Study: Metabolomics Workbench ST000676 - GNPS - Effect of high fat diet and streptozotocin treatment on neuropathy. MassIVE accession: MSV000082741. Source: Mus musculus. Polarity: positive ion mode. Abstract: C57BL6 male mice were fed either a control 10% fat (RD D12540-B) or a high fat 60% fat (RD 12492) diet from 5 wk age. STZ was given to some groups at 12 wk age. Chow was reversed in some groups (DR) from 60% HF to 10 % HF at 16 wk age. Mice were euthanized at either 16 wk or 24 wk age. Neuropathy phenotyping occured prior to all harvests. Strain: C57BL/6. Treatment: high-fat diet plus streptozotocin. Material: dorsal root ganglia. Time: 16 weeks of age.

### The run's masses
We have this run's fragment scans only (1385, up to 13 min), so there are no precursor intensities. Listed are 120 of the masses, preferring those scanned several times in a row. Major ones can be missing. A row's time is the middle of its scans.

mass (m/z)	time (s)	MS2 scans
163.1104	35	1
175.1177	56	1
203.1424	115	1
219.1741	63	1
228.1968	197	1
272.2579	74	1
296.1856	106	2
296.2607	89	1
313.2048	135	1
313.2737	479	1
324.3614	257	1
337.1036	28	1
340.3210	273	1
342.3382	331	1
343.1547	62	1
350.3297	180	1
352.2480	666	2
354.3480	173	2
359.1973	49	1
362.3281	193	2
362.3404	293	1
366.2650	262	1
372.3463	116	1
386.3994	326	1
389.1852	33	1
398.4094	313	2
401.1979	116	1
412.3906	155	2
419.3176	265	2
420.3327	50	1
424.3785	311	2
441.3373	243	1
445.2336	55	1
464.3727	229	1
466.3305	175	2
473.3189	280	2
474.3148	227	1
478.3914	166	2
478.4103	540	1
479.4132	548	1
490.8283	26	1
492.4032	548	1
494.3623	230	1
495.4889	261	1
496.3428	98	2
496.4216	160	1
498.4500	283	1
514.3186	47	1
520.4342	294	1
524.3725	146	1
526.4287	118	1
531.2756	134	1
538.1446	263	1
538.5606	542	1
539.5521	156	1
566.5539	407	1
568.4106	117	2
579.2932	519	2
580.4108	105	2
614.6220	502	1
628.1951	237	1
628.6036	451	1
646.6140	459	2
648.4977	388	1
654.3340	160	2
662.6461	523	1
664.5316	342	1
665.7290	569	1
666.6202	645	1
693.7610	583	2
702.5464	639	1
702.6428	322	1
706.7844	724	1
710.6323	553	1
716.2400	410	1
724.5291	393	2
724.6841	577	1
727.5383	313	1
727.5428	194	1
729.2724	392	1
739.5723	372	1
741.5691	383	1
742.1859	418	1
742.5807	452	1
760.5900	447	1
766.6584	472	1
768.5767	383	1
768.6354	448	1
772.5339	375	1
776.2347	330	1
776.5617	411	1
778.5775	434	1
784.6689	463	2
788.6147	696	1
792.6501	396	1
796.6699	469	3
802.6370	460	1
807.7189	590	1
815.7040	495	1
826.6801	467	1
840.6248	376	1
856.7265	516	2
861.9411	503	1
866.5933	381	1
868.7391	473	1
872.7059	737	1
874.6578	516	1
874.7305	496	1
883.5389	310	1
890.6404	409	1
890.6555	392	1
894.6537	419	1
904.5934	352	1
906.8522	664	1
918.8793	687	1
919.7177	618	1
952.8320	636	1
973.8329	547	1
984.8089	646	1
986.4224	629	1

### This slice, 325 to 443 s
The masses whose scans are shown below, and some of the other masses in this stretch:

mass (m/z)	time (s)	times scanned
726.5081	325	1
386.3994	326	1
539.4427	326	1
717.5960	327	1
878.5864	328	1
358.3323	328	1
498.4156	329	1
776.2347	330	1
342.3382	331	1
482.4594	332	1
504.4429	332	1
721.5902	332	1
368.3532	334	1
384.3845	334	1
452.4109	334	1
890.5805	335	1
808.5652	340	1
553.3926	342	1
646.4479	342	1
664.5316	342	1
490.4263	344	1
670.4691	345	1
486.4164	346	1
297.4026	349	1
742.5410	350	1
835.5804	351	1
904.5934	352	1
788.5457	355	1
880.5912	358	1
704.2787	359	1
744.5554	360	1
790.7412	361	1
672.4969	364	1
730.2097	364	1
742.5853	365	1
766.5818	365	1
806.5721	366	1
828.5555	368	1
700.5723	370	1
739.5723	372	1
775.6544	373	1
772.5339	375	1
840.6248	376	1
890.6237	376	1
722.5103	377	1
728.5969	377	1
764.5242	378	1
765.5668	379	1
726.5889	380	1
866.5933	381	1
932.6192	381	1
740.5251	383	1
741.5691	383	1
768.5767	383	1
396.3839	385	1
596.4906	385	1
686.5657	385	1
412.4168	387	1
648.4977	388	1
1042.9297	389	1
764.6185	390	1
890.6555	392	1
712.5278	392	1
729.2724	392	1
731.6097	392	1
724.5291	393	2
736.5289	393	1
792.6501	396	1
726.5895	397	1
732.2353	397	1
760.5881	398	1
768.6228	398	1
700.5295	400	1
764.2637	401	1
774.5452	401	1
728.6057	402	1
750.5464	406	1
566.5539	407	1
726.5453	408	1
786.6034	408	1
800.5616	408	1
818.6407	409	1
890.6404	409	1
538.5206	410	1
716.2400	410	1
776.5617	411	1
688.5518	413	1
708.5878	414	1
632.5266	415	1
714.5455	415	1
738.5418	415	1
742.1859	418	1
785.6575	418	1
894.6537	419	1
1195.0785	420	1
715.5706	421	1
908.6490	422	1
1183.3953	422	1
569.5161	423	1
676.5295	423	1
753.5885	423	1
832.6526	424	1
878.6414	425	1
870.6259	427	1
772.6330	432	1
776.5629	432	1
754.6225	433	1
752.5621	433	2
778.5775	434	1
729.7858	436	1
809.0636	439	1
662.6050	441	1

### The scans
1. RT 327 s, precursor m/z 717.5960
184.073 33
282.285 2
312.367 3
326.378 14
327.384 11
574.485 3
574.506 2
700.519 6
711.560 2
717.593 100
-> Fragments are those of a sphingomyelin. Mass fits SM 35:1;O2, C40H81N2O6P, as [M+H]+.
Annotated peaks: m/z 717.593 precursor; m/z 326.378 C22H48N+; m/z 184.073 C5H15NO4P+

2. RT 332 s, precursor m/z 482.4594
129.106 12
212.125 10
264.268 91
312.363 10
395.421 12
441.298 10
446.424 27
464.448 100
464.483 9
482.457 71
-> A weak lead: Cer 30:1;O2, C30H59NO3, [M+H]+. This scan alone may not settle the call. Estimated probability 0.55.
Annotated peaks: m/z 482.457 precursor; m/z 464.448 C30H58NO2+ (loss of H2O); m/z 312.363 C21H46N+; m/z 264.268 C18H34N+

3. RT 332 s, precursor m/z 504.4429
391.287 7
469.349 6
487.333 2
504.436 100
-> Elutes with scan 2, and together they fit one molecule, C30H59NO3, as [M+H]+ there and [M+Na]+ here. That would make the ion C30H59NNaO3+.

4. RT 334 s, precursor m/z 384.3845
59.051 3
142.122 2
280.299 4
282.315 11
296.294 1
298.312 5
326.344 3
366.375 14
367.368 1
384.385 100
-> The ion is C24H50NO2+. Estimated probability 0.99.
Annotated peaks: m/z 384.385 precursor; m/z 298.312 C19H40NO+ (loss of C5H10O); m/z 296.294 C19H38NO+ (loss of C5H12O); m/z 282.315 C19H40N+; m/z 280.299 C19H38N+; m/z 142.122 C8H16NO+

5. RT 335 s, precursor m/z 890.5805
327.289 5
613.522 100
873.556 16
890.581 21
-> The ion is C46H85NO13P+. Estimated probability 0.99. Likely class: Glycerophospholipids.
Annotated peaks: m/z 890.581 precursor; m/z 327.289 C20H39O3+

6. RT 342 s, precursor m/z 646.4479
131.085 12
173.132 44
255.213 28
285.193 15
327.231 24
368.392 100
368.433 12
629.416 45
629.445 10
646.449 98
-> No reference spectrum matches. No formula scored well. Fragments with one fitting formula: 173.132 C13H17+, 131.085 C10H11+.

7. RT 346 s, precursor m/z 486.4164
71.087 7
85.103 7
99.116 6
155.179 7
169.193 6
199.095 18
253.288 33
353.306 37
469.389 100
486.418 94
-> Ion C28H56NO5+, likely [M+NH4]+ of C28H52O5; structure open. Estimated probability 0.97.
Annotated peaks: m/z 486.418 precursor; m/z 469.389 C28H53O5+ (loss of NH3); m/z 353.306 C22H41O3+; m/z 253.288 C18H37+; m/z 155.179 C11H23+

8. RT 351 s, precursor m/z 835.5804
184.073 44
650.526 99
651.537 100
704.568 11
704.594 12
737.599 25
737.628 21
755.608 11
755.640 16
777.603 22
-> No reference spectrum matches. No formula scored well. Mass differences fit HPO3 to 755.608, H3PO4 to 737.599.

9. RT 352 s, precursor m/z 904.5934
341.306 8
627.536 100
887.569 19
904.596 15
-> Ion C47H87NO13P+, likely [M+NH4]+ of C47H83O13P; structure open. Estimated probability 0.99. Likely class: Glycerophospholipids.
Annotated peaks: m/z 904.596 precursor; m/z 627.536 C41H71O4+; m/z 341.306 C21H41O3+

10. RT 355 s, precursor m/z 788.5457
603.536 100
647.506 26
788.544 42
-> PS 36:2, C42H78NO10P, [M+H]+; phosphatidylserine by its class-specific fragments.
Annotated peaks: m/z 788.544 precursor; m/z 603.536 C39H71O4+

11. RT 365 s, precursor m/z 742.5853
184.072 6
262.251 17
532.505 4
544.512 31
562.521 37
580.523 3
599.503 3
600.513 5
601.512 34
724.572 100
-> Ion C42H80NO9+, likely [M+H]+ of C42H79NO9; structure open. Estimated probability 0.99. Likely class: Sphingolipids.
Annotated peaks: m/z 724.572 C42H78NO8+ (loss of H2O); m/z 562.521 C36H68NO3+; m/z 262.251 C18H32N+

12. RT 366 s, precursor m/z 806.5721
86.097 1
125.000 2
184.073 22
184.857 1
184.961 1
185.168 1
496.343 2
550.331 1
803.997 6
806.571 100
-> PC 38:6, C46H80NO8P, [M+H]+; phosphatidylcholine by its class-specific fragments.
Annotated peaks: m/z 806.571 precursor; m/z 550.331 C30H49NO6P+; m/z 496.343 C31H46NO4+; m/z 184.073 C5H15NO4P+; m/z 125.000 C2H6O4P+; m/z 86.097 C5H12N+

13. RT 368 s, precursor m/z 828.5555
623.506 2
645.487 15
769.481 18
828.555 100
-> Elutes with scan 12, and together they fit one molecule, C46H80NO8P, as [M+H]+ there and [M+Na]+ here. That would make the ion C46H80NNaO8P+.
Annotated peaks: m/z 828.555 precursor; m/z 769.481 C43H71NaO8P+ (loss of C3H9N)

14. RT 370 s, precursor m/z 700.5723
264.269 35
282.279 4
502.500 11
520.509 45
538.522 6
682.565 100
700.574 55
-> The fragments point to hexosylceramide: HexCer 18:1;O2/16:0, C40H77NO8, [M+H]+.
Annotated peaks: m/z 700.574 precursor; m/z 538.522 C34H68NO3+; m/z 520.509 C34H66NO2+; m/z 502.500 C34H64NO+; m/z 264.269 C18H34N+

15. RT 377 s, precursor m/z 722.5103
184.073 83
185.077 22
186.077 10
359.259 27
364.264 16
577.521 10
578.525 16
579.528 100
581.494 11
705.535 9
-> Ion formula probably C41H73NO7P+. Estimated probability 0.78. Likely class: Glycerophospholipids.
Annotated peaks: m/z 581.494 C39H65O3+; m/z 577.521 C37H69O4+; m/z 364.264 C25H34NO+; m/z 359.259 C23H35O3+; m/z 184.073 C5H15NO4P+

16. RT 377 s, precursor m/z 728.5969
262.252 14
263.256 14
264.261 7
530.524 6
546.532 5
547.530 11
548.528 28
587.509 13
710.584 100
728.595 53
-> Ion formula probably C42H80NO8+. The selected precursor is its M+2 isotope peak.

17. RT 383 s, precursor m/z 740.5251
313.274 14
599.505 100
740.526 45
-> The ion is C41H75NO8P+. Estimated probability 1.00. Likely class: Glycerophospholipids.
Annotated peaks: m/z 740.526 precursor; m/z 599.505 C39H67O4+; m/z 313.274 C19H37O3+

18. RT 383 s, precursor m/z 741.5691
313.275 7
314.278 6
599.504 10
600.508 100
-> Ion formula probably C42H79NO7P+. The selected precursor is its M+1 isotope peak. Estimated probability 0.81.

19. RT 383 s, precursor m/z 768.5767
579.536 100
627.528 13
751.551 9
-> phosphatidylglycerol (or its isomer BMP); PG 34:0; C40H79O10P; [M+NH4]+.
Annotated peaks: m/z 751.551 C40H80O10P+ (loss of NH3); m/z 579.536 C37H71O4+

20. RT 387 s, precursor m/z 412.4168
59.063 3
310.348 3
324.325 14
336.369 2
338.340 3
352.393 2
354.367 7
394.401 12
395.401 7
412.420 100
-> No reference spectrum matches. No formula scored well. Mass differences fit C2H4O2 to 352.393.

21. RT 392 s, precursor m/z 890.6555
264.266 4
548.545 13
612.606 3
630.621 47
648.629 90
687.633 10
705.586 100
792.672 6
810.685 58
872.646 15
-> Ion formula probably C48H93NO11P+. Estimated probability 0.53.
Annotated peaks: m/z 810.685 C48H92NO8+ (loss of HPO3); m/z 792.672 C48H90NO7+ (loss of H3PO4); m/z 648.629 C42H82NO3+; m/z 630.621 C42H80NO2+

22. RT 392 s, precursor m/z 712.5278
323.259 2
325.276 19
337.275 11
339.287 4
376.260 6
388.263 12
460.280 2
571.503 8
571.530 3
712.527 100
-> Ion C40H75NO7P+, likely [M+H]+ of C40H74NO7P; structure open. Estimated probability 0.98. Likely class: Glycerophospholipids.
Annotated peaks: m/z 712.527 precursor; m/z 460.280 C23H43NO6P+; m/z 376.260 C19H39NO4P+; m/z 339.287 C21H39O3+; m/z 337.275 C21H37O3+; m/z 325.276 C23H35N+•; m/z 323.259 C20H35O3+

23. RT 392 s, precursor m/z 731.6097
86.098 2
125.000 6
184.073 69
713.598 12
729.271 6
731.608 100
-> Level 3: SM 36:1;O2 | C41H83N2O6P | [M+H]+.
Annotated peaks: m/z 731.608 precursor; m/z 713.598 C41H82N2O5P+ (loss of H2O); m/z 184.073 C5H15NO4P+; m/z 125.000 C2H6O4P+

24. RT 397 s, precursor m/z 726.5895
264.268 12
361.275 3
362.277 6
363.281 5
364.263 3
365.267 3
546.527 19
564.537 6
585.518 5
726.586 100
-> Level 3: HexCer 18:1;O2/18:1 | C42H79NO8 | [M+H]+.
Annotated peaks: m/z 726.586 precursor; m/z 564.537 C36H70NO3+; m/z 546.527 C36H68NO2+; m/z 365.267 C22H37O4+; m/z 364.263 C25H34NO+; m/z 361.275 C23H37O3+; m/z 264.268 C18H34N+

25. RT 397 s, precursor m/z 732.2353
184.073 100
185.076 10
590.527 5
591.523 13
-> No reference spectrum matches. No formula scored well.

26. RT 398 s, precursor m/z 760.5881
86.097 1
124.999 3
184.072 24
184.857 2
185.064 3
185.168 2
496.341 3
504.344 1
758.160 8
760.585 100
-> PC 34:1, C42H82NO8P, [M+H]+; phosphatidylcholine by its class-specific fragments.
Annotated peaks: m/z 760.585 precursor; m/z 504.344 C26H51NO6P+; m/z 496.341 C24H51NO7P+; m/z 184.072 C5H15NO4P+; m/z 124.999 C2H6O4P+; m/z 86.097 C5H12N+

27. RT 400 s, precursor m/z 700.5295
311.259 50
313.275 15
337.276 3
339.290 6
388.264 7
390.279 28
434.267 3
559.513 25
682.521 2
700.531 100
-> Ion C39H75NO7P+, likely [M+H]+ of C39H74NO7P; structure open. Estimated probability 0.94. Likely class: Glycerophospholipids.
Annotated peaks: m/z 700.531 precursor; m/z 434.267 C21H41NO6P+; m/z 390.279 C20H41NO4P+; m/z 339.290 C21H39O3+; m/z 311.259 C19H35O3+

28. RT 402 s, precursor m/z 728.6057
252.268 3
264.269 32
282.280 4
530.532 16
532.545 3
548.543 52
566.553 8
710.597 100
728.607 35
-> The fragments point to hexosylceramide: HexCer 18:1;O2/18:0, C42H81NO8, [M+H]+.
Annotated peaks: m/z 728.607 precursor; m/z 710.597 C42H80NO7+ (loss of H2O); m/z 566.553 C36H72NO3+; m/z 282.280 C18H36NO+; m/z 264.269 C18H34N+

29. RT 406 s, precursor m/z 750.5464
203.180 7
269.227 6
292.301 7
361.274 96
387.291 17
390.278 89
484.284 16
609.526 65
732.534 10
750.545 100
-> Ion C43H77NO7P+, likely [M+H]+ of C43H76NO7P; structure open. Estimated probability 0.99. Likely class: Glycerophospholipids.
Annotated peaks: m/z 750.545 precursor; m/z 732.534 C43H75NO6P+ (loss of H2O); m/z 609.526 C41H69O3+; m/z 484.284 C25H43NO6P+; m/z 361.274 C23H37O3+; m/z 292.301 C20H38N+; m/z 269.227 C20H29+; m/z 203.180 C15H23+

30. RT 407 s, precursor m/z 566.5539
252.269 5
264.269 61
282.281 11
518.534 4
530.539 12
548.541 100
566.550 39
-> Fragments are those of a ceramide. Mass fits Cer 18:1;O2/18:0, C36H71NO3, as [M+H]+.
Annotated peaks: m/z 566.550 precursor; m/z 548.541 C36H70NO2+ (loss of H2O); m/z 264.269 C18H34N+; m/z 252.269 C17H34N+

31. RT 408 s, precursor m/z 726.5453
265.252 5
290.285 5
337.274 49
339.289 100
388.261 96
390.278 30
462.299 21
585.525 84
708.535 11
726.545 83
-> Ion C41H77NO7P+, likely [M+H]+ of C41H76NO7P; structure open. Estimated probability 0.99. Likely class: Glycerophospholipids.
Annotated peaks: m/z 726.545 precursor; m/z 708.535 C41H75NO6P+ (loss of H2O); m/z 585.525 C39H69O3+; m/z 462.299 C23H45NO6P+; m/z 339.289 C21H39O3+; m/z 337.274 C21H37O3+; m/z 290.285 C20H36N+; m/z 265.252 C18H33O+

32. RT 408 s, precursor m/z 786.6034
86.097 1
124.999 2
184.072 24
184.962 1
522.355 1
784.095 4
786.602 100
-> Lipid: PC 36:2 (C44H84NO8P, [M+H]+).
Annotated peaks: m/z 786.602 precursor; m/z 522.355 C26H53NO7P+; m/z 184.072 C5H15NO4P+; m/z 124.999 C2H6O4P+

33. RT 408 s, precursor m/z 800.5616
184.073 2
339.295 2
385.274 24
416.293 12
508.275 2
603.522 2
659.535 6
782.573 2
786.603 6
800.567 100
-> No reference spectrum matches. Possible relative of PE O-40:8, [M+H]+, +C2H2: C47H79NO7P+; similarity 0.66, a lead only. No formula scored well.

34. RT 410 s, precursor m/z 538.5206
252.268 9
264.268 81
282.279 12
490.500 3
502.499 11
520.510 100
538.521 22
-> [M+H]+ of Cer 18:1;O2/16:0, C34H67NO3 (rule-based lipid annotation).
Annotated peaks: m/z 538.521 precursor; m/z 520.510 C34H66NO2+ (loss of H2O); m/z 502.499 C34H64NO+ (loss of 2 H2O); m/z 282.279 C18H36NO+; m/z 264.268 C18H34N+; m/z 252.268 C17H34N+

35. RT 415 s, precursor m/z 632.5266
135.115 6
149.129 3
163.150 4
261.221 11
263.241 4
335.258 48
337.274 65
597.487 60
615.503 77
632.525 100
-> [M+NH4]+ of DG 18:2_18:3, C39H66O5 (rule-based lipid annotation).
Annotated peaks: m/z 632.525 precursor; m/z 597.487 C39H65O4+ (loss of H2O + NH3); m/z 337.274 C21H37O3+; m/z 335.258 C21H35O3+; m/z 261.221 C18H29O+

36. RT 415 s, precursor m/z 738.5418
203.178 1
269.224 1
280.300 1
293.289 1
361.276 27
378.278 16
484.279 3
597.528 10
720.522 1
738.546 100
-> Ion C42H77NO7P+, likely [M+H]+ of C42H76NO7P; structure open. Estimated probability 0.99. Likely class: Glycerophospholipids.
Annotated peaks: m/z 738.546 precursor; m/z 484.279 C25H43NO6P+; m/z 361.276 C26H35N+•; m/z 280.300 C19H38N+; m/z 203.178 C15H23+

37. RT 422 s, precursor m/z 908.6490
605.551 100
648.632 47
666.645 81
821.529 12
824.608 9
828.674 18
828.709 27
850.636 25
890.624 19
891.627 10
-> A weak lead: SHexCer 42:1;O3, C48H93NO12S, [M+H]+.

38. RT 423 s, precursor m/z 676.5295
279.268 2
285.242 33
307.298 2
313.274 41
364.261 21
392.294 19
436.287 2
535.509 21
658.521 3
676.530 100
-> Ion C37H75NO7P+, likely [M+H]+ of C37H74NO7P; structure open. Estimated probability 1.00. Likely class: Glycerophospholipids.
Annotated peaks: m/z 676.530 precursor; m/z 535.509 C35H67O3+; m/z 392.294 C20H43NO4P+; m/z 313.274 C19H37O3+; m/z 307.298 C21H39O+; m/z 285.242 C17H33O3+; m/z 279.268 C19H35O+

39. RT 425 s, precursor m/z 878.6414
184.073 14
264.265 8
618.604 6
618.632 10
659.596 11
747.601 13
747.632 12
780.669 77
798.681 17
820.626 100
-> The ion is C47H92NO11S+. Estimated probability 0.97. Likely class: Sphingolipids. This scan alone may not settle the call.
Annotated peaks: m/z 798.681 C47H92NO8+ (loss of SO3); m/z 780.669 C47H90NO7+ (loss of H2O4S); m/z 747.632 C43H87O9+

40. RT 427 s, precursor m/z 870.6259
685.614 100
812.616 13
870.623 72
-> A weak lead: PS 42:3, C48H88NO10P, [M+H]+. Estimated probability 0.51.
Annotated peaks: m/z 870.623 precursor; m/z 812.616 C46H87NO8P+ (loss of C2H2O2); m/z 685.614 C45H81O4+

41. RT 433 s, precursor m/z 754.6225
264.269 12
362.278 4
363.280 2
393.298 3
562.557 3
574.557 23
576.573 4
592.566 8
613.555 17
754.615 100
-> Fragments are those of a hexosylceramide. Mass fits HexCer 18:1;O2/20:1, C44H83NO8, as [M+H]+.
Annotated peaks: m/z 754.615 precursor; m/z 613.555 C41H73O3+; m/z 592.566 C38H74NO3+; m/z 576.573 C38H74NO2+; m/z 574.557 C38H72NO2+; m/z 562.557 C37H72NO2+; m/z 393.298 C24H41O4+; m/z 264.269 C18H34N+

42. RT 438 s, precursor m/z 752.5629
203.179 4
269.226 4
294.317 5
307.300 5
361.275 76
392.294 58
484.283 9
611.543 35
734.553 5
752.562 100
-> [M+H]+ of PE O-38:5, C43H78NO7P. Estimated probability 0.99.
Annotated peaks: m/z 752.562 precursor; m/z 611.543 C41H71O3+; m/z 484.283 C25H43NO6P+; m/z 307.300 C21H39O+; m/z 294.317 C20H40N+; m/z 269.226 C20H29+; m/z 203.179 C15H23+

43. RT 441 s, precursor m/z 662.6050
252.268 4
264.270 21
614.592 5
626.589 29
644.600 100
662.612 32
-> Likely inorganic or metal-containing ion. Estimated probability 0.80.

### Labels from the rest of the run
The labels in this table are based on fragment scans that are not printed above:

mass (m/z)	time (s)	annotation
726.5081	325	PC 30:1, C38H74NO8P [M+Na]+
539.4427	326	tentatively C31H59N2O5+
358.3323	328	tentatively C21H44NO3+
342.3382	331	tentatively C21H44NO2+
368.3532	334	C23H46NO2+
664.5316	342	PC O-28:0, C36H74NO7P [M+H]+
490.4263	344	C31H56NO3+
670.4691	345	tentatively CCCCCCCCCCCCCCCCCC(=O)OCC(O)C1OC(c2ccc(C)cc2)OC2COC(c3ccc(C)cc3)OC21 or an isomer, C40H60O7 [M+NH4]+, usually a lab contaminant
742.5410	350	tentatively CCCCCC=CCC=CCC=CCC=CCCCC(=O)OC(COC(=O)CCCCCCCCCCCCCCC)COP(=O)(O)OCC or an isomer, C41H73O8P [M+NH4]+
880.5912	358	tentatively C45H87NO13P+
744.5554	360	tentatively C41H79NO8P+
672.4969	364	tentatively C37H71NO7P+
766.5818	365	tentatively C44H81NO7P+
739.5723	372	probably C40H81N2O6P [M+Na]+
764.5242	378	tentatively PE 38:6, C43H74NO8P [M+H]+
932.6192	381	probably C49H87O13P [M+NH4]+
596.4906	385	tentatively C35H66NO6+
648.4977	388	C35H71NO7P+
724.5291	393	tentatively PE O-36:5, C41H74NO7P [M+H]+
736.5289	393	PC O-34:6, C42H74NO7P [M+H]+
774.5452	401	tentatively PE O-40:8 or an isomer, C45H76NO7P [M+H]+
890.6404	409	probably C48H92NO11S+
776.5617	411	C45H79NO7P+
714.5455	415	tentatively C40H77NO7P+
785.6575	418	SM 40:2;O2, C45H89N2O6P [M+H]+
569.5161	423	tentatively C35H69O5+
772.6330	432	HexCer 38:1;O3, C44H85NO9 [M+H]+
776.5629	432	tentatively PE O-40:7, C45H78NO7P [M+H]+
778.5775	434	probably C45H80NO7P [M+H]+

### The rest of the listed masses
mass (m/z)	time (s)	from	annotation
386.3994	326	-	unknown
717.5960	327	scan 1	SM 35:1;O2, C40H81N2O6P [M+H]+
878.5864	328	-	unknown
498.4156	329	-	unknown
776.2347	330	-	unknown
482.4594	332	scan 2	tentatively Cer 30:1;O2, C30H59NO3 [M+H]+
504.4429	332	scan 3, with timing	probably [M+Na]+ of the molecule that gives 482.4594 (tentatively Cer 30:1;O2)
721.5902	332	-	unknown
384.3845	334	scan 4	C24H50NO2+
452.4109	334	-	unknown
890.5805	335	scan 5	C46H85NO13P+
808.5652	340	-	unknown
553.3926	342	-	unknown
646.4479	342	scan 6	unknown
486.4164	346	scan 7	probably C28H52O5 [M+NH4]+
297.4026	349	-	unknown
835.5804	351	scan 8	unknown
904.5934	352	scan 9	probably C47H83O13P [M+NH4]+
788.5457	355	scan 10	PS 36:2, C42H78NO10P [M+H]+
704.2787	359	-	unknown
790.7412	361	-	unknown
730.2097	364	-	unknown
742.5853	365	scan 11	probably C42H79NO9 [M+H]+
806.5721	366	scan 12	PC 38:6, C46H80NO8P [M+H]+
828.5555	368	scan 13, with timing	probably [M+Na]+ of the molecule that gives 806.5721 (PC 38:6)
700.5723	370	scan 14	HexCer 18:1;O2/16:0, C40H77NO8 [M+H]+
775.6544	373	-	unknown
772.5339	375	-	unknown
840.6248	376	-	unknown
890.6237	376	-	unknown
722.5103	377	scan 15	tentatively C41H73NO7P+
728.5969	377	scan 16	perhaps an isotope peak of C42H80NO8+
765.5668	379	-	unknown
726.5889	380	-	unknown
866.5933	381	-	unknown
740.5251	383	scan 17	C41H75NO8P+
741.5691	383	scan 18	perhaps an isotope peak of C42H79NO7P+
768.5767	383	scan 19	PG 34:0 or its isomer BMP, C40H79O10P [M+NH4]+
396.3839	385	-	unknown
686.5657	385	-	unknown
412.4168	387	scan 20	unknown
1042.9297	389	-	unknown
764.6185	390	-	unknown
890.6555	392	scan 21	tentatively C48H93NO11P+
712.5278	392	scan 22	probably C40H74NO7P [M+H]+
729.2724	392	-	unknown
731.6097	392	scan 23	SM 36:1;O2, C41H83N2O6P [M+H]+
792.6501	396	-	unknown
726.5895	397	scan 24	HexCer 18:1;O2/18:1, C42H79NO8 [M+H]+
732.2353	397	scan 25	unknown
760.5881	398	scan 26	PC 34:1, C42H82NO8P [M+H]+
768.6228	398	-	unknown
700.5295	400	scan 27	probably C39H74NO7P [M+H]+
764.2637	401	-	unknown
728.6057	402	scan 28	HexCer 18:1;O2/18:0, C42H81NO8 [M+H]+
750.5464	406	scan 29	probably C43H76NO7P [M+H]+
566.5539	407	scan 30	Cer 18:1;O2/18:0, C36H71NO3 [M+H]+
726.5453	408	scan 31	probably C41H76NO7P [M+H]+
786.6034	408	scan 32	PC 36:2, C44H84NO8P [M+H]+
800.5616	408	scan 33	unknown
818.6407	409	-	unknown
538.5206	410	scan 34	Cer 18:1;O2/16:0, C34H67NO3 [M+H]+
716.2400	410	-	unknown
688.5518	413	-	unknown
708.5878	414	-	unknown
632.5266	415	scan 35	DG 18:2_18:3, C39H66O5 [M+NH4]+
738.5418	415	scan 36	probably C42H76NO7P [M+H]+
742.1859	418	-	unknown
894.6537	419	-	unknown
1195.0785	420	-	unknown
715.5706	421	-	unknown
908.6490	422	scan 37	tentatively SHexCer 42:1;O3, C48H93NO12S [M+H]+
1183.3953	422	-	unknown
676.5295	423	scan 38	probably C37H74NO7P [M+H]+
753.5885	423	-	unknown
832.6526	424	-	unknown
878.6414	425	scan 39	probably C47H92NO11S+
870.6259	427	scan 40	tentatively PS 42:3, C48H88NO10P [M+H]+
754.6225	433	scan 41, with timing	HexCer 18:1;O2/20:1, C44H83NO8 [M+H]+, though it may just be [M+H-H2O]+ of the molecule that gives 772.6330 (HexCer 38:1;O3)
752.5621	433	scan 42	PE O-38:5, C43H78NO7P [M+H]+
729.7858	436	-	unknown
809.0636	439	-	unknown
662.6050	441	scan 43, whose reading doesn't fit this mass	unknown

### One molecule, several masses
- At 332 s, 2 masses probably come from one molecule, tentatively Cer 30:1;O2 (C30H59NO3): 482.4594 [M+H]+ and 504.4429 [M+Na]+.
- At 366 s, 2 masses probably come from one molecule, PC 38:6 (C46H80NO8P): 806.5721 [M+H]+ and 828.5555 [M+Na]+.